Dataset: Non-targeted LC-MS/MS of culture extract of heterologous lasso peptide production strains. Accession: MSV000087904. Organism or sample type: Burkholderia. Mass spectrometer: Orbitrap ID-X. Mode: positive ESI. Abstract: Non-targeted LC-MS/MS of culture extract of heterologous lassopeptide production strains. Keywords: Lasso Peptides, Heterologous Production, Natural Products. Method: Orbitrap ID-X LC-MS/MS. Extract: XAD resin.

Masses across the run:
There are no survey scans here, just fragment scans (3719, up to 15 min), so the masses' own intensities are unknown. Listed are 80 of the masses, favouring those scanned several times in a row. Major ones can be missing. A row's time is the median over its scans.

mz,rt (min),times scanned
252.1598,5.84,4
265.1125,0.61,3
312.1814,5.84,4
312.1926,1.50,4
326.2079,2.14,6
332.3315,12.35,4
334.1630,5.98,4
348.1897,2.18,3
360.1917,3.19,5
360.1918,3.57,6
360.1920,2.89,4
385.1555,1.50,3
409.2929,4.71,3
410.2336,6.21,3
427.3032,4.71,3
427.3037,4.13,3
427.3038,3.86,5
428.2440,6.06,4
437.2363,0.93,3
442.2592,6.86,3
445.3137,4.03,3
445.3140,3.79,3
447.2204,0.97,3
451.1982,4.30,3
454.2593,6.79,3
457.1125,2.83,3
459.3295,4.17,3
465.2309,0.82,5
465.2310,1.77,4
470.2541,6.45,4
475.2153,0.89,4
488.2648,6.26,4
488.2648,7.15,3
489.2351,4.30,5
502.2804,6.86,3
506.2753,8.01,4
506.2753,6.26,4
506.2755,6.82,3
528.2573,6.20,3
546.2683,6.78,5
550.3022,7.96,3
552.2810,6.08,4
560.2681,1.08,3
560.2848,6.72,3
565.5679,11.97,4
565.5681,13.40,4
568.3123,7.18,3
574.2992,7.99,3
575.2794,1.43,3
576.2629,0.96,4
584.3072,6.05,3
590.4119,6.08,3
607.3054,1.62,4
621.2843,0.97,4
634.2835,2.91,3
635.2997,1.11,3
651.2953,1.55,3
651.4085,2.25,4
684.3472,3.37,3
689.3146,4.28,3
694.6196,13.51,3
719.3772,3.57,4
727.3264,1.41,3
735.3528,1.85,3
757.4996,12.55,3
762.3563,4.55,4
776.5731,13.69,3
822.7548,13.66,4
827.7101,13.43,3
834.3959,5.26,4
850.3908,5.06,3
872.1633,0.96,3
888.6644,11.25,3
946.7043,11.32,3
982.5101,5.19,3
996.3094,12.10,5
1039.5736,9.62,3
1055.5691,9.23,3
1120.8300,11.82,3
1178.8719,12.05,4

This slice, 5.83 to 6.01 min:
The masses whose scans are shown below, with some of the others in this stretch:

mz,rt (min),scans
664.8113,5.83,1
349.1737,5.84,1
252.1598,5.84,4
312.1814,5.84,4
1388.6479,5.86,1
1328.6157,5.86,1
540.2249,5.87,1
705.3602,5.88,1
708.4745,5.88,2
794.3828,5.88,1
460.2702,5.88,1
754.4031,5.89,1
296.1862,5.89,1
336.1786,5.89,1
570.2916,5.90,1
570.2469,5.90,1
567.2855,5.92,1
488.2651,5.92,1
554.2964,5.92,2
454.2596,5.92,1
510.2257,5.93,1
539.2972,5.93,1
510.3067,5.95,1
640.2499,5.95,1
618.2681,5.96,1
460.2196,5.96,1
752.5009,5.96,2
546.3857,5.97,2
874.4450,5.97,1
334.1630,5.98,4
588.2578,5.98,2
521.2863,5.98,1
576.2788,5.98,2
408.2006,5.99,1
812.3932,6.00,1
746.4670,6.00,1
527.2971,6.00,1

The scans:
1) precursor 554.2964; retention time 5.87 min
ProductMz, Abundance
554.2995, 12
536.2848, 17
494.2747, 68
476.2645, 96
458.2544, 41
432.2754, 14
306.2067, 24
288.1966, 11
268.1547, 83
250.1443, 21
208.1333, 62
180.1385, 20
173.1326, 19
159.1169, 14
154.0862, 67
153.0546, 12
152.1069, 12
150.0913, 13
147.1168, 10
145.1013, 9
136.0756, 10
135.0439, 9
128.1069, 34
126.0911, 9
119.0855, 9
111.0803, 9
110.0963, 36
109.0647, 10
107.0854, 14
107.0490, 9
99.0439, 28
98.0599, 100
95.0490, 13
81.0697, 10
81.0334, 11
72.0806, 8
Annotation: Composition C28H44NO10+; not identified further.
Assigned peaks: 554.2995: precursor; 536.2848: C28H42NO9+ (loss of H2O); 494.2747: C26H40NO8+ (loss of C2H4O2); 476.2645: C26H38NO7+ (loss of C2H6O3); 458.2544: C26H36NO6+; 432.2754: C25H38NO5+ (loss of C3H6O5); 306.2067: C18H28NO3+; 288.1966: C18H26NO2+; 268.1547: C14H22NO4+; 250.1443: C14H20NO3+; 208.1333: C12H18NO2+; 180.1385: C11H18NO+; 173.1326: C13H17+; 159.1169: C12H15+; 154.0862: C8H12NO2+; 153.0546: C8H9O3+; 152.1069: C9H14NO+; 150.0913: C9H12NO+; 147.1168: C11H15+; 145.1013: C11H13+; 136.0756: C8H10NO+; 135.0439: C8H7O2+; 128.1069: C7H14NO+; 126.0911: C7H12NO+; 119.0855: C9H11+; 111.0803: C7H11O+; 110.0963: C7H12N+; 109.0647: C7H9O+; 107.0854: C8H11+; 107.0490: C7H7O+; 99.0439: C5H7O2+; 98.0599: C5H8NO+; 95.0490: C6H7O+; 81.0697: C6H9+; 81.0334: C5H5O+; 72.0806: C4H10N+

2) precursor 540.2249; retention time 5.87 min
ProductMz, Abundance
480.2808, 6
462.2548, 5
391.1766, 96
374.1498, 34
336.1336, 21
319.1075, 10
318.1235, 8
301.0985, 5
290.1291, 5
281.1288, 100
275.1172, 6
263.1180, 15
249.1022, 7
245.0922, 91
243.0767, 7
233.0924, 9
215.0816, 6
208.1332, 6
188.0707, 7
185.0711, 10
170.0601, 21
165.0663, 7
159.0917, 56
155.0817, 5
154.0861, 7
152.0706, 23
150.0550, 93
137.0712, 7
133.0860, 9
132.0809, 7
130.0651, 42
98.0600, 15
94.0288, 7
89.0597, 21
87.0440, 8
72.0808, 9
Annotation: C30H30N5O5+; most likely C30H29N5O5 as [M+H]+. No structure assigned.
Assigned peaks: 391.1766: C22H23N4O3+ (loss of C8H7NO2); 374.1498: C22H20N3O3+ (loss of C8H10N2O2); 336.1336: C19H18N3O3+; 319.1075: C19H15N2O3+; 318.1235: C19H16N3O2+; 301.0985: C19H13N2O2+; 290.1291: C18H16N3O+; 281.1288: C17H17N2O2+; 275.1172: C18H15N2O+; 263.1180: C17H15N2O+; 249.1022: C16H13N2O+; 245.0922: C13H13N2O3+; 243.0767: C13H11N2O3+; 233.0924: C12H13N2O3+; 215.0816: C12H11N2O2+; 208.1332: C12H18NO2+; 188.0707: C11H10NO2+; 185.0711: C11H9N2O+; 170.0601: C11H8NO+; 165.0663: C8H9N2O2+; 159.0917: C10H11N2+; 155.0817: C7H11N2O2+; 154.0861: C8H12NO2+; 152.0706: C8H10NO2+; 150.0550: C8H8NO2+; 137.0712: C7H9N2O+; 132.0809: C9H10N+; 130.0651: C9H8N+; 98.0600: C5H8NO+; 94.0288: C5H4NO+; 87.0440: C4H7O2+; 72.0808: C4H10N+

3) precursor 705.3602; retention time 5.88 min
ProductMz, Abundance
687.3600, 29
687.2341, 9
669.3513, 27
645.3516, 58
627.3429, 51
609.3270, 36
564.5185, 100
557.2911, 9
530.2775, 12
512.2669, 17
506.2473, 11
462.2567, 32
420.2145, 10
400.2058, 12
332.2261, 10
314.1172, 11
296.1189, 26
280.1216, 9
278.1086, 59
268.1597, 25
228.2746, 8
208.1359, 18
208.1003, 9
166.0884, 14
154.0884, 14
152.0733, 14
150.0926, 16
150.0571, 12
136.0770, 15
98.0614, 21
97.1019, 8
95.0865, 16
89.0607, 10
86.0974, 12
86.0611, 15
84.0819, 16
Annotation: Best ion formula, uncertain: C35H50N6NaO8+. Another ion of the same compound would help confirm this.

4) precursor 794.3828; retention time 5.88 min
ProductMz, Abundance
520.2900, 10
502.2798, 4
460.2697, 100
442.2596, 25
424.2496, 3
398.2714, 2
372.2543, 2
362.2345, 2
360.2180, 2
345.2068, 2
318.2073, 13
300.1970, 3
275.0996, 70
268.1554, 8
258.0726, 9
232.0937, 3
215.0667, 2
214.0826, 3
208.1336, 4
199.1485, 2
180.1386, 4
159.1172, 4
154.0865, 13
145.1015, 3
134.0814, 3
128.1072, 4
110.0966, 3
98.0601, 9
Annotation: Fragments with one fitting formula: 154.0865 C8H12NO2+, 98.0601 C5H8NO+. No formula scored well. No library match.

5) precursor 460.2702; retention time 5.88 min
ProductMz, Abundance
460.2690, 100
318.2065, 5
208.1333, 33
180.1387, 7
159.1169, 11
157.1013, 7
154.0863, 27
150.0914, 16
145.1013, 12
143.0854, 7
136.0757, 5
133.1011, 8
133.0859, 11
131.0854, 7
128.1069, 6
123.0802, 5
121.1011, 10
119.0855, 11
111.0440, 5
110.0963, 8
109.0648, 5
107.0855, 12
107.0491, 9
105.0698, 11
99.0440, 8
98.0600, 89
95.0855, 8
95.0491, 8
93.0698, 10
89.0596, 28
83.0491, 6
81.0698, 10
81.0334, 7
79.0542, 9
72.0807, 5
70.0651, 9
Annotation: Composition C26H38NO6+; not identified further.
Assigned peaks: 460.2690: precursor; 318.2065: C19H28NO3+ (loss of C7H10O3); 208.1333: C12H18NO2+; 180.1387: C11H18NO+; 159.1169: C12H15+; 157.1013: C12H13+; 154.0863: C8H12NO2+; 150.0914: C9H12NO+; 145.1013: C11H13+; 143.0854: C11H11+; 136.0757: C8H10NO+; 131.0854: C10H11+; 128.1069: C7H14NO+; 123.0802: C8H11O+; 121.1011: C9H13+; 119.0855: C9H11+; 111.0440: C6H7O2+; 110.0963: C7H12N+; 109.0648: C7H9O+; 107.0855: C8H11+; 107.0491: C7H7O+; 105.0698: C8H9+; 99.0440: C5H7O2+; 98.0600: C5H8NO+; 95.0855: C7H11+; 95.0491: C6H7O+; 93.0698: C7H9+; 83.0491: C5H7O+; 81.0698: C6H9+; 81.0334: C5H5O+; 79.0542: C6H7+; 72.0807: C4H10N+; 70.0651: C4H8N+

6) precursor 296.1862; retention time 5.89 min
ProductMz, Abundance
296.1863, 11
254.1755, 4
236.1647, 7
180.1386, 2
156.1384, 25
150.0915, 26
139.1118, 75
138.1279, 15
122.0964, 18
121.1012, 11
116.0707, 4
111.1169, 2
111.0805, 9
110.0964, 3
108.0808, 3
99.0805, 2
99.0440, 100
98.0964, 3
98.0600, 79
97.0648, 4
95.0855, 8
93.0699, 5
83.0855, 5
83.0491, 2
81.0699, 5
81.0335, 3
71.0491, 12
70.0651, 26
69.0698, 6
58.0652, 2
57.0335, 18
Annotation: Best ion formula, uncertain: C16H26NO4+.
Assigned peaks: 296.1863: precursor; 254.1755: C14H24NO3+ (loss of C2H2O); 236.1647: C14H22NO2+ (loss of C2H4O2); 156.1384: C9H18NO+ (loss of C7H8O3); 150.0915: C9H12NO+ (loss of C7H14O3); 139.1118: C9H15O+ (loss of C7H11NO3); 138.1279: C9H16N+ (loss of C7H10O4); 122.0964: C8H12N+ (loss of C8H14O4); 121.1012: C9H13+ (loss of C7H13NO4); 111.0805: C7H11O+ (loss of C9H15NO3); 99.0440: C5H7O2+ (loss of C11H19NO2); 98.0600: C5H8NO+ (loss of C11H18O3); 97.0648: C6H9O+ (loss of C10H17NO3); 95.0855: C7H11+; 93.0699: C7H9+; 83.0855: C6H11+; 81.0699: C6H9+; 71.0491: C4H7O+; 70.0651: C4H8N+; 69.0698: C5H9+; 57.0335: C3H5O+

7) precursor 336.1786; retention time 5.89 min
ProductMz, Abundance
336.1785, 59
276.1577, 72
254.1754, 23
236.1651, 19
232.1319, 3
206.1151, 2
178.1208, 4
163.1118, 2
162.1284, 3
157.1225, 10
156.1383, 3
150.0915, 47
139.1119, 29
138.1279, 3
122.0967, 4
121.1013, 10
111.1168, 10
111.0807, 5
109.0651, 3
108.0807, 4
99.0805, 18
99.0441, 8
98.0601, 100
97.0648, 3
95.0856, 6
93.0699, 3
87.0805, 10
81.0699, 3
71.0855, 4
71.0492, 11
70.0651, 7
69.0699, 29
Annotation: Neutral losses: C2H4O2 to 276.1577. Fragments with one fitting formula: 157.1225 C9H17O2+, 150.0915 C9H12NO+, 139.1119 C9H15O+, 121.1013 C9H13+, 111.1168 C8H15+, 111.0807 C7H11O+, 99.0805 C6H11O+, 99.0441 C5H7O2+, 98.0601 C5H8NO+, 95.0856 C7H11+, 87.0805 C5H11O+, 71.0492 C4H7O+, 70.0651 C4H8N+, 69.0699 C5H9+. Ranked ion formulas (unconfirmed): C16H27NNaO5+ 0.10. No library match.

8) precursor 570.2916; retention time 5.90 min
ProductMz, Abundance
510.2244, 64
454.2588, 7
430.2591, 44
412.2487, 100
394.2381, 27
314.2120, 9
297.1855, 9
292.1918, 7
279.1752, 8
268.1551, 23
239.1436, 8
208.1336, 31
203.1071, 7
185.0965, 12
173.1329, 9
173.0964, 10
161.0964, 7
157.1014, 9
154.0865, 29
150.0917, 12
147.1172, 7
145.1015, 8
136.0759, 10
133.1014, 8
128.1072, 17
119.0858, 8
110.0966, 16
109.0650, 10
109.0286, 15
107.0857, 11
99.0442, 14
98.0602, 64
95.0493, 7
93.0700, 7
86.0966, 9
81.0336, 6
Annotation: C28H44NO11+; most likely C28H43NO11 as [M+H]+. No structure assigned.
Assigned peaks: 454.2588: C27H36NO5+; 430.2591: C25H36NO5+ (loss of C3H8O6); 412.2487: C25H34NO4+; 394.2381: C25H32NO3+; 314.2120: C20H28NO2+; 297.1855: C20H25O2+; 292.1918: C17H26NO3+; 279.1752: C20H23O+; 268.1551: C14H22NO4+; 239.1436: C17H19O+; 208.1336: C12H18NO2+; 203.1071: C13H15O2+; 185.0965: C13H13O+; 173.1329: C13H17+; 173.0964: C12H13O+; 161.0964: C11H13O+; 157.1014: C12H13+; 154.0865: C8H12NO2+; 150.0917: C9H12NO+; 147.1172: C11H15+; 145.1015: C11H13+; 136.0759: C8H10NO+; 128.1072: C7H14NO+; 119.0858: C9H11+; 110.0966: C7H12N+; 109.0650: C7H9O+; 109.0286: C6H5O2+; 107.0857: C8H11+; 99.0442: C5H7O2+; 98.0602: C5H8NO+; 95.0493: C6H7O+; 93.0700: C7H9+; 86.0966: C5H12N+; 81.0336: C5H5O+

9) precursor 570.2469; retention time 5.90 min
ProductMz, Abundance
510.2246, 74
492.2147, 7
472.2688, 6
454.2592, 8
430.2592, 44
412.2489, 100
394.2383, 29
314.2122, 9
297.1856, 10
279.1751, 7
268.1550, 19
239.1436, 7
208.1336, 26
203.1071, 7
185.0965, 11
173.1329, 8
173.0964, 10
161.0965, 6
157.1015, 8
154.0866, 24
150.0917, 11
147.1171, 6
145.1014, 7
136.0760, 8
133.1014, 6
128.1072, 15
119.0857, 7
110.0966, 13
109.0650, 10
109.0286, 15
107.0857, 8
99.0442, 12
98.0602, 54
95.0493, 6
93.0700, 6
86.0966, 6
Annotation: Best ion formula, uncertain: C27H41NO10P+. Another ion of the same compound would help confirm this.
Assigned peaks: 510.2246: C25H37NO8P+ (loss of C2H4O2); 492.2147: C25H35NO7P+ (loss of C2H6O3); 472.2688: C27H38NO6+ (loss of H3PO4); 430.2592: C25H36NO5+ (loss of C2H5O5P); 412.2489: C25H34NO4+ (loss of C2H7O6P); 394.2383: C25H32NO3+; 314.2122: C20H28NO2+; 297.1856: C20H25O2+; 279.1751: C20H23O+; 268.1550: C14H22NO4+; 239.1436: C17H19O+; 208.1336: C12H18NO2+; 203.1071: C13H15O2+; 185.0965: C13H13O+; 173.1329: C13H17+; 173.0964: C12H13O+; 161.0965: C11H13O+; 157.1015: C12H13+; 154.0866: C8H12NO2+; 150.0917: C9H12NO+; 147.1171: C11H15+; 145.1014: C11H13+; 136.0760: C8H10NO+; 128.1072: C7H14NO+; 119.0857: C9H11+; 110.0966: C7H12N+; 109.0650: C7H9O+; 109.0286: C6H5O2+; 107.0857: C8H11+; 99.0442: C5H7O2+; 98.0602: C5H8NO+; 95.0493: C6H7O+; 93.0700: C7H9+; 86.0966: C5H12N+

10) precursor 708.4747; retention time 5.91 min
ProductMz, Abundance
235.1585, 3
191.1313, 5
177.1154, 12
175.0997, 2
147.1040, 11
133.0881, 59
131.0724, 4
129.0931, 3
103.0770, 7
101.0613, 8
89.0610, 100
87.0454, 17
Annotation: Best ion formula, uncertain: C32H70NO15+. Another ion of the same compound would help confirm this.

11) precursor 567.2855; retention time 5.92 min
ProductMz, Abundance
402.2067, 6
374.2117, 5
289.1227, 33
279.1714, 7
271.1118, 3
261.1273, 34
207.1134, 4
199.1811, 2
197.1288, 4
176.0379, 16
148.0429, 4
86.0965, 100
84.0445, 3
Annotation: Fragments with one fitting formula: 86.0965 C5H12N+. Often a marker: 86.0965 (leucine or isoleucine immonium); isomers are possible. Ranked ion formulas (unconfirmed): C27H43N4O7S+ 0.17. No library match.

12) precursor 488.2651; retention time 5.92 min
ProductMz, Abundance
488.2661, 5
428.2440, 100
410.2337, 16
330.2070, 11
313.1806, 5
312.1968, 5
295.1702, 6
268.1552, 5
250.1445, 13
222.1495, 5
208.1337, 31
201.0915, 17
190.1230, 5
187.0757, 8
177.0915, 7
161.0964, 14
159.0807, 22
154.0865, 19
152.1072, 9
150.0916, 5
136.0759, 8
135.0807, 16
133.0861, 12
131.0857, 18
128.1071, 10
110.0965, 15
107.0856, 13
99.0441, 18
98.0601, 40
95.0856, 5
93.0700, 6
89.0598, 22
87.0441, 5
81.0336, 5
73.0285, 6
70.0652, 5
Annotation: Composition C27H38NO7+; not identified further.
Assigned peaks: 488.2661: precursor; 428.2440: C25H34NO5+ (loss of C2H4O2); 410.2337: C25H32NO4+ (loss of C2H6O3); 330.2070: C20H28NO3+ (loss of C7H10O4); 313.1806: C20H25O3+ (loss of C7H13NO4); 312.1968: C20H26NO2+ (loss of C7H12O5); 295.1702: C20H23O2+ (loss of C7H15NO5); 268.1552: C14H22NO4+; 250.1445: C14H20NO3+; 222.1495: C13H20NO2+; 208.1337: C12H18NO2+; 201.0915: C13H13O2+; 190.1230: C12H16NO+; 187.0757: C12H11O2+; 177.0915: C11H13O2+; 161.0964: C11H13O+; 159.0807: C11H11O+; 154.0865: C8H12NO2+; 152.1072: C9H14NO+; 150.0916: C9H12NO+; 136.0759: C8H10NO+; 135.0807: C9H11O+; 131.0857: C10H11+; 128.1071: C7H14NO+; 110.0965: C7H12N+; 107.0856: C8H11+; 99.0441: C5H7O2+; 98.0601: C5H8NO+; 95.0856: C7H11+; 93.0700: C7H9+; 87.0441: C4H7O2+; 81.0336: C5H5O+; 73.0285: C3H5O2+; 70.0652: C4H8N+

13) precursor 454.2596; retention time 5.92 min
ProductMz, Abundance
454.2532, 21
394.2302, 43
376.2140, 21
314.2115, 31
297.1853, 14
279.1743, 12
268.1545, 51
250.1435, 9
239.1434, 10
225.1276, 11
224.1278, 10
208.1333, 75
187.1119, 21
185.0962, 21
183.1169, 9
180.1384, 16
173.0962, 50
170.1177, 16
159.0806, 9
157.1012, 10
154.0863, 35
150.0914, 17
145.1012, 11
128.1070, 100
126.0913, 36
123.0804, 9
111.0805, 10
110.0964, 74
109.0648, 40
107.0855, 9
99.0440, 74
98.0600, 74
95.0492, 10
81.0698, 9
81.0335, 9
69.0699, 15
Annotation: C27H36NO5+; most likely C27H39NO7 as [M+H-2H2O]+. No structure assigned.
Structure candidates for C27H39NO7 [M+H-2H2O]+, most likely first: C=C1CC2(CO2)C(O)C(C=CC(C)=CCC2OC(C)C(NC(=O)C=CC(C)OC(C)=O)CC2C)O1: 32%; other: 68%
Assigned peaks: 314.2115: C20H28NO2+ (loss of C7H8O3); 297.1853: C20H25O2+ (loss of C7H11NO3); 279.1743: C20H23O+ (loss of C7H13NO4); 268.1545: C14H22NO4+ (loss of C13H14O); 250.1435: C14H20NO3+; 239.1434: C17H19O+; 225.1276: C16H17O+; 224.1278: C12H18NO3+; 208.1333: C12H18NO2+; 187.1119: C13H15O+; 185.0962: C13H13O+; 183.1169: C14H15+; 180.1384: C11H18NO+; 173.0962: C12H13O+; 170.1177: C9H16NO2+; 159.0806: C11H11O+; 157.1012: C12H13+; 154.0863: C8H12NO2+; 150.0914: C9H12NO+; 145.1012: C11H13+; 128.1070: C7H14NO+; 126.0913: C7H12NO+; 123.0804: C8H11O+; 111.0805: C7H11O+; 110.0964: C7H12N+; 109.0648: C7H9O+; 107.0855: C8H11+; 99.0440: C5H7O2+; 98.0600: C5H8NO+; 95.0492: C6H7O+; 81.0698: C6H9+; 81.0335: C5H5O+; 69.0699: C5H9+

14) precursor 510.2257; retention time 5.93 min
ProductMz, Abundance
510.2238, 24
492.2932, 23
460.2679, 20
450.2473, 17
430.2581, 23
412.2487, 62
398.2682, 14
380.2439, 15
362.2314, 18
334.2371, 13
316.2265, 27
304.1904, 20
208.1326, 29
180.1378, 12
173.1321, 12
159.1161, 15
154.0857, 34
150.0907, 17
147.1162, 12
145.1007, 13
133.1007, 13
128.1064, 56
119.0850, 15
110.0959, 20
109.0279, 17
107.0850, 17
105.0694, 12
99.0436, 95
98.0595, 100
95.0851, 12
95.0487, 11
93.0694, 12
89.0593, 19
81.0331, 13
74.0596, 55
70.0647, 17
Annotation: Neutral losses: HPO3 to 430.2581, H3PO4 to 412.2487. Fragments with one fitting formula: 173.1321 C13H17+, 147.1162 C11H15+, 145.1007 C11H13+, 119.0850 C9H11+, 110.0959 C7H12N+, 107.0850 C8H11+, 105.0694 C8H9+, 95.0851 C7H11+, 93.0694 C7H9+, 89.0593 C4H9O2+, 74.0596 C3H8NO+, 70.0647 C4H8N+. Often a marker: 89.0593 (polyethylene glycol unit), 70.0647 (proline immonium); isomers are possible. Ranked ion formulas (unconfirmed): C25H37NO8P+ 0.19. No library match.

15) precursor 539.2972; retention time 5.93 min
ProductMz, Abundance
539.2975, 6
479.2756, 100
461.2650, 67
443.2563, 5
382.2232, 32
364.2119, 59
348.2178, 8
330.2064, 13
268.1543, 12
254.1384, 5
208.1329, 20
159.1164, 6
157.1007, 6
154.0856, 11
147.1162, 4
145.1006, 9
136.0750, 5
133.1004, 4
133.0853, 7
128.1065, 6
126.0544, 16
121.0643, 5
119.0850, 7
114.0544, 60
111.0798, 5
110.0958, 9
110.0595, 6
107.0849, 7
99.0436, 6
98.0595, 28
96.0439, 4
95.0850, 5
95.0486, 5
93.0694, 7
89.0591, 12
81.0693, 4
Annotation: Composition C27H43N2O9+; not identified further.
Assigned peaks: 539.2975: precursor; 479.2756: C25H39N2O7+ (loss of C2H4O2); 461.2650: C25H37N2O6+ (loss of C2H6O3); 382.2232: C20H32NO6+ (loss of C7H11NO3); 364.2119: C20H30NO5+ (loss of C7H13NO4); 348.2178: C20H30NO4+ (loss of C7H13NO5); 330.2064: C20H28NO3+; 268.1543: C14H22NO4+; 254.1384: C13H20NO4+; 208.1329: C12H18NO2+; 159.1164: C12H15+; 157.1007: C12H13+; 154.0856: C8H12NO2+; 147.1162: C11H15+; 145.1006: C11H13+; 136.0750: C8H10NO+; 128.1065: C7H14NO+; 126.0544: C6H8NO2+; 121.0643: C8H9O+; 119.0850: C9H11+; 114.0544: C5H8NO2+; 111.0798: C7H11O+; 110.0958: C7H12N+; 110.0595: C6H8NO+; 107.0849: C8H11+; 99.0436: C5H7O2+; 98.0595: C5H8NO+; 96.0439: C5H6NO+; 95.0850: C7H11+; 95.0486: C6H7O+; 93.0694: C7H9+; 89.0591: C4H9O2+; 81.0693: C6H9+

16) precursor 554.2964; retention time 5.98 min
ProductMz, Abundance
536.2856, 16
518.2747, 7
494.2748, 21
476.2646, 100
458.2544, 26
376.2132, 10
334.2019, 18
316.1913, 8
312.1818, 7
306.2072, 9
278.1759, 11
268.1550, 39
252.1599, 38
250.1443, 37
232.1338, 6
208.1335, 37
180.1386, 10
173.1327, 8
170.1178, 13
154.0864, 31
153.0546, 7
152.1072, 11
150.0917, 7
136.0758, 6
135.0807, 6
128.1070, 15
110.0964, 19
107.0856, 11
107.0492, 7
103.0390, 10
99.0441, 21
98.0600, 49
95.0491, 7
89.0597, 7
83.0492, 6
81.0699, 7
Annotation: Composition C28H44NO10+; not identified further.
Assigned peaks: 536.2856: C28H42NO9+ (loss of H2O); 518.2747: C28H40NO8+ (loss of 2 H2O); 494.2748: C26H40NO8+ (loss of C2H4O2); 476.2646: C26H38NO7+ (loss of C2H6O3); 458.2544: C26H36NO6+; 376.2132: C21H30NO5+ (loss of C7H14O5); 334.2019: C19H28NO4+; 316.1913: C19H26NO3+; 312.1818: C16H26NO5+; 306.2072: C18H28NO3+; 278.1759: C16H24NO3+; 268.1550: C14H22NO4+; 252.1599: C14H22NO3+; 250.1443: C14H20NO3+; 232.1338: C14H18NO2+; 208.1335: C12H18NO2+; 180.1386: C11H18NO+; 173.1327: C13H17+; 170.1178: C9H16NO2+; 154.0864: C8H12NO2+; 153.0546: C8H9O3+; 152.1072: C9H14NO+; 150.0917: C9H12NO+; 136.0758: C8H10NO+; 135.0807: C9H11O+; 128.1070: C7H14NO+; 110.0964: C7H12N+; 107.0856: C8H11+; 107.0492: C7H7O+; 103.0390: C4H7O3+; 99.0441: C5H7O2+; 98.0600: C5H8NO+; 95.0491: C6H7O+; 89.0597: C4H9O2+; 83.0492: C5H7O+; 81.0699: C6H9+

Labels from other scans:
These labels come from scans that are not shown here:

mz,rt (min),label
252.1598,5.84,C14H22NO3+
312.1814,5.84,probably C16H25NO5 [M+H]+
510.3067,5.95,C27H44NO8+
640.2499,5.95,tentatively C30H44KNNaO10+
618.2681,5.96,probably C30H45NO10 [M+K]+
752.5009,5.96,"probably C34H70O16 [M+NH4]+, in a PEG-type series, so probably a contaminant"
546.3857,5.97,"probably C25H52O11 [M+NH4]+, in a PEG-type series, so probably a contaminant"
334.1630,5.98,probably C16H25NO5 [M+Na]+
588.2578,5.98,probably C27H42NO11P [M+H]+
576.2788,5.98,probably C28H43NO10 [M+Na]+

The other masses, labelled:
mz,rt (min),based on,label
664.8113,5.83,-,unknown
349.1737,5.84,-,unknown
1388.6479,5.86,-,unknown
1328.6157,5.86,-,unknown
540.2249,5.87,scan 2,probably C30H29N5O5 [M+H]+
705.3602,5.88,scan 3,tentatively C35H50N6NaO8+
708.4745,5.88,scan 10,"tentatively C32H70NO15+, in a PEG-type series, so probably a contaminant"
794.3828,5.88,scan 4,unknown
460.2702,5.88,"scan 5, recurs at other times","C26H38NO6+ (perhaps background, or a peak's tail)"
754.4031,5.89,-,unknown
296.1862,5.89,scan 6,tentatively C16H26NO4+
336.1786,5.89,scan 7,unknown
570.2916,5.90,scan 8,probably C28H43NO11 [M+H]+
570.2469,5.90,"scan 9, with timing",probably [M+H-H2O]+ of the molecule that gives 588.2578 (C27H42NO11P)
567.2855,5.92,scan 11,unknown
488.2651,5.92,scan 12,C27H38NO7+
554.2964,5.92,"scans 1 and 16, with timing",probably [M+H]+ of the molecule that gives 576.2788 (C28H43NO10)
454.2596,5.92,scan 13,probably C27H39NO7 [M+H-2H2O]+
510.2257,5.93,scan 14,unknown
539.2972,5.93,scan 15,C27H43N2O9+
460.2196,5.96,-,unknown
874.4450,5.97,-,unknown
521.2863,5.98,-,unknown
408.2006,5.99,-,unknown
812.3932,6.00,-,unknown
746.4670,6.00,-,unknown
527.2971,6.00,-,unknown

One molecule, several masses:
- At 5.98 min, 2 masses probably come from one molecule, C27H42NO11P: 588.2578 [M+H]+ and 570.2469 [M+H-H2O]+.
- At 5.98 min, 2 masses probably come from one molecule, C28H43NO10: 576.2788 [M+Na]+ and 554.2964 [M+H]+.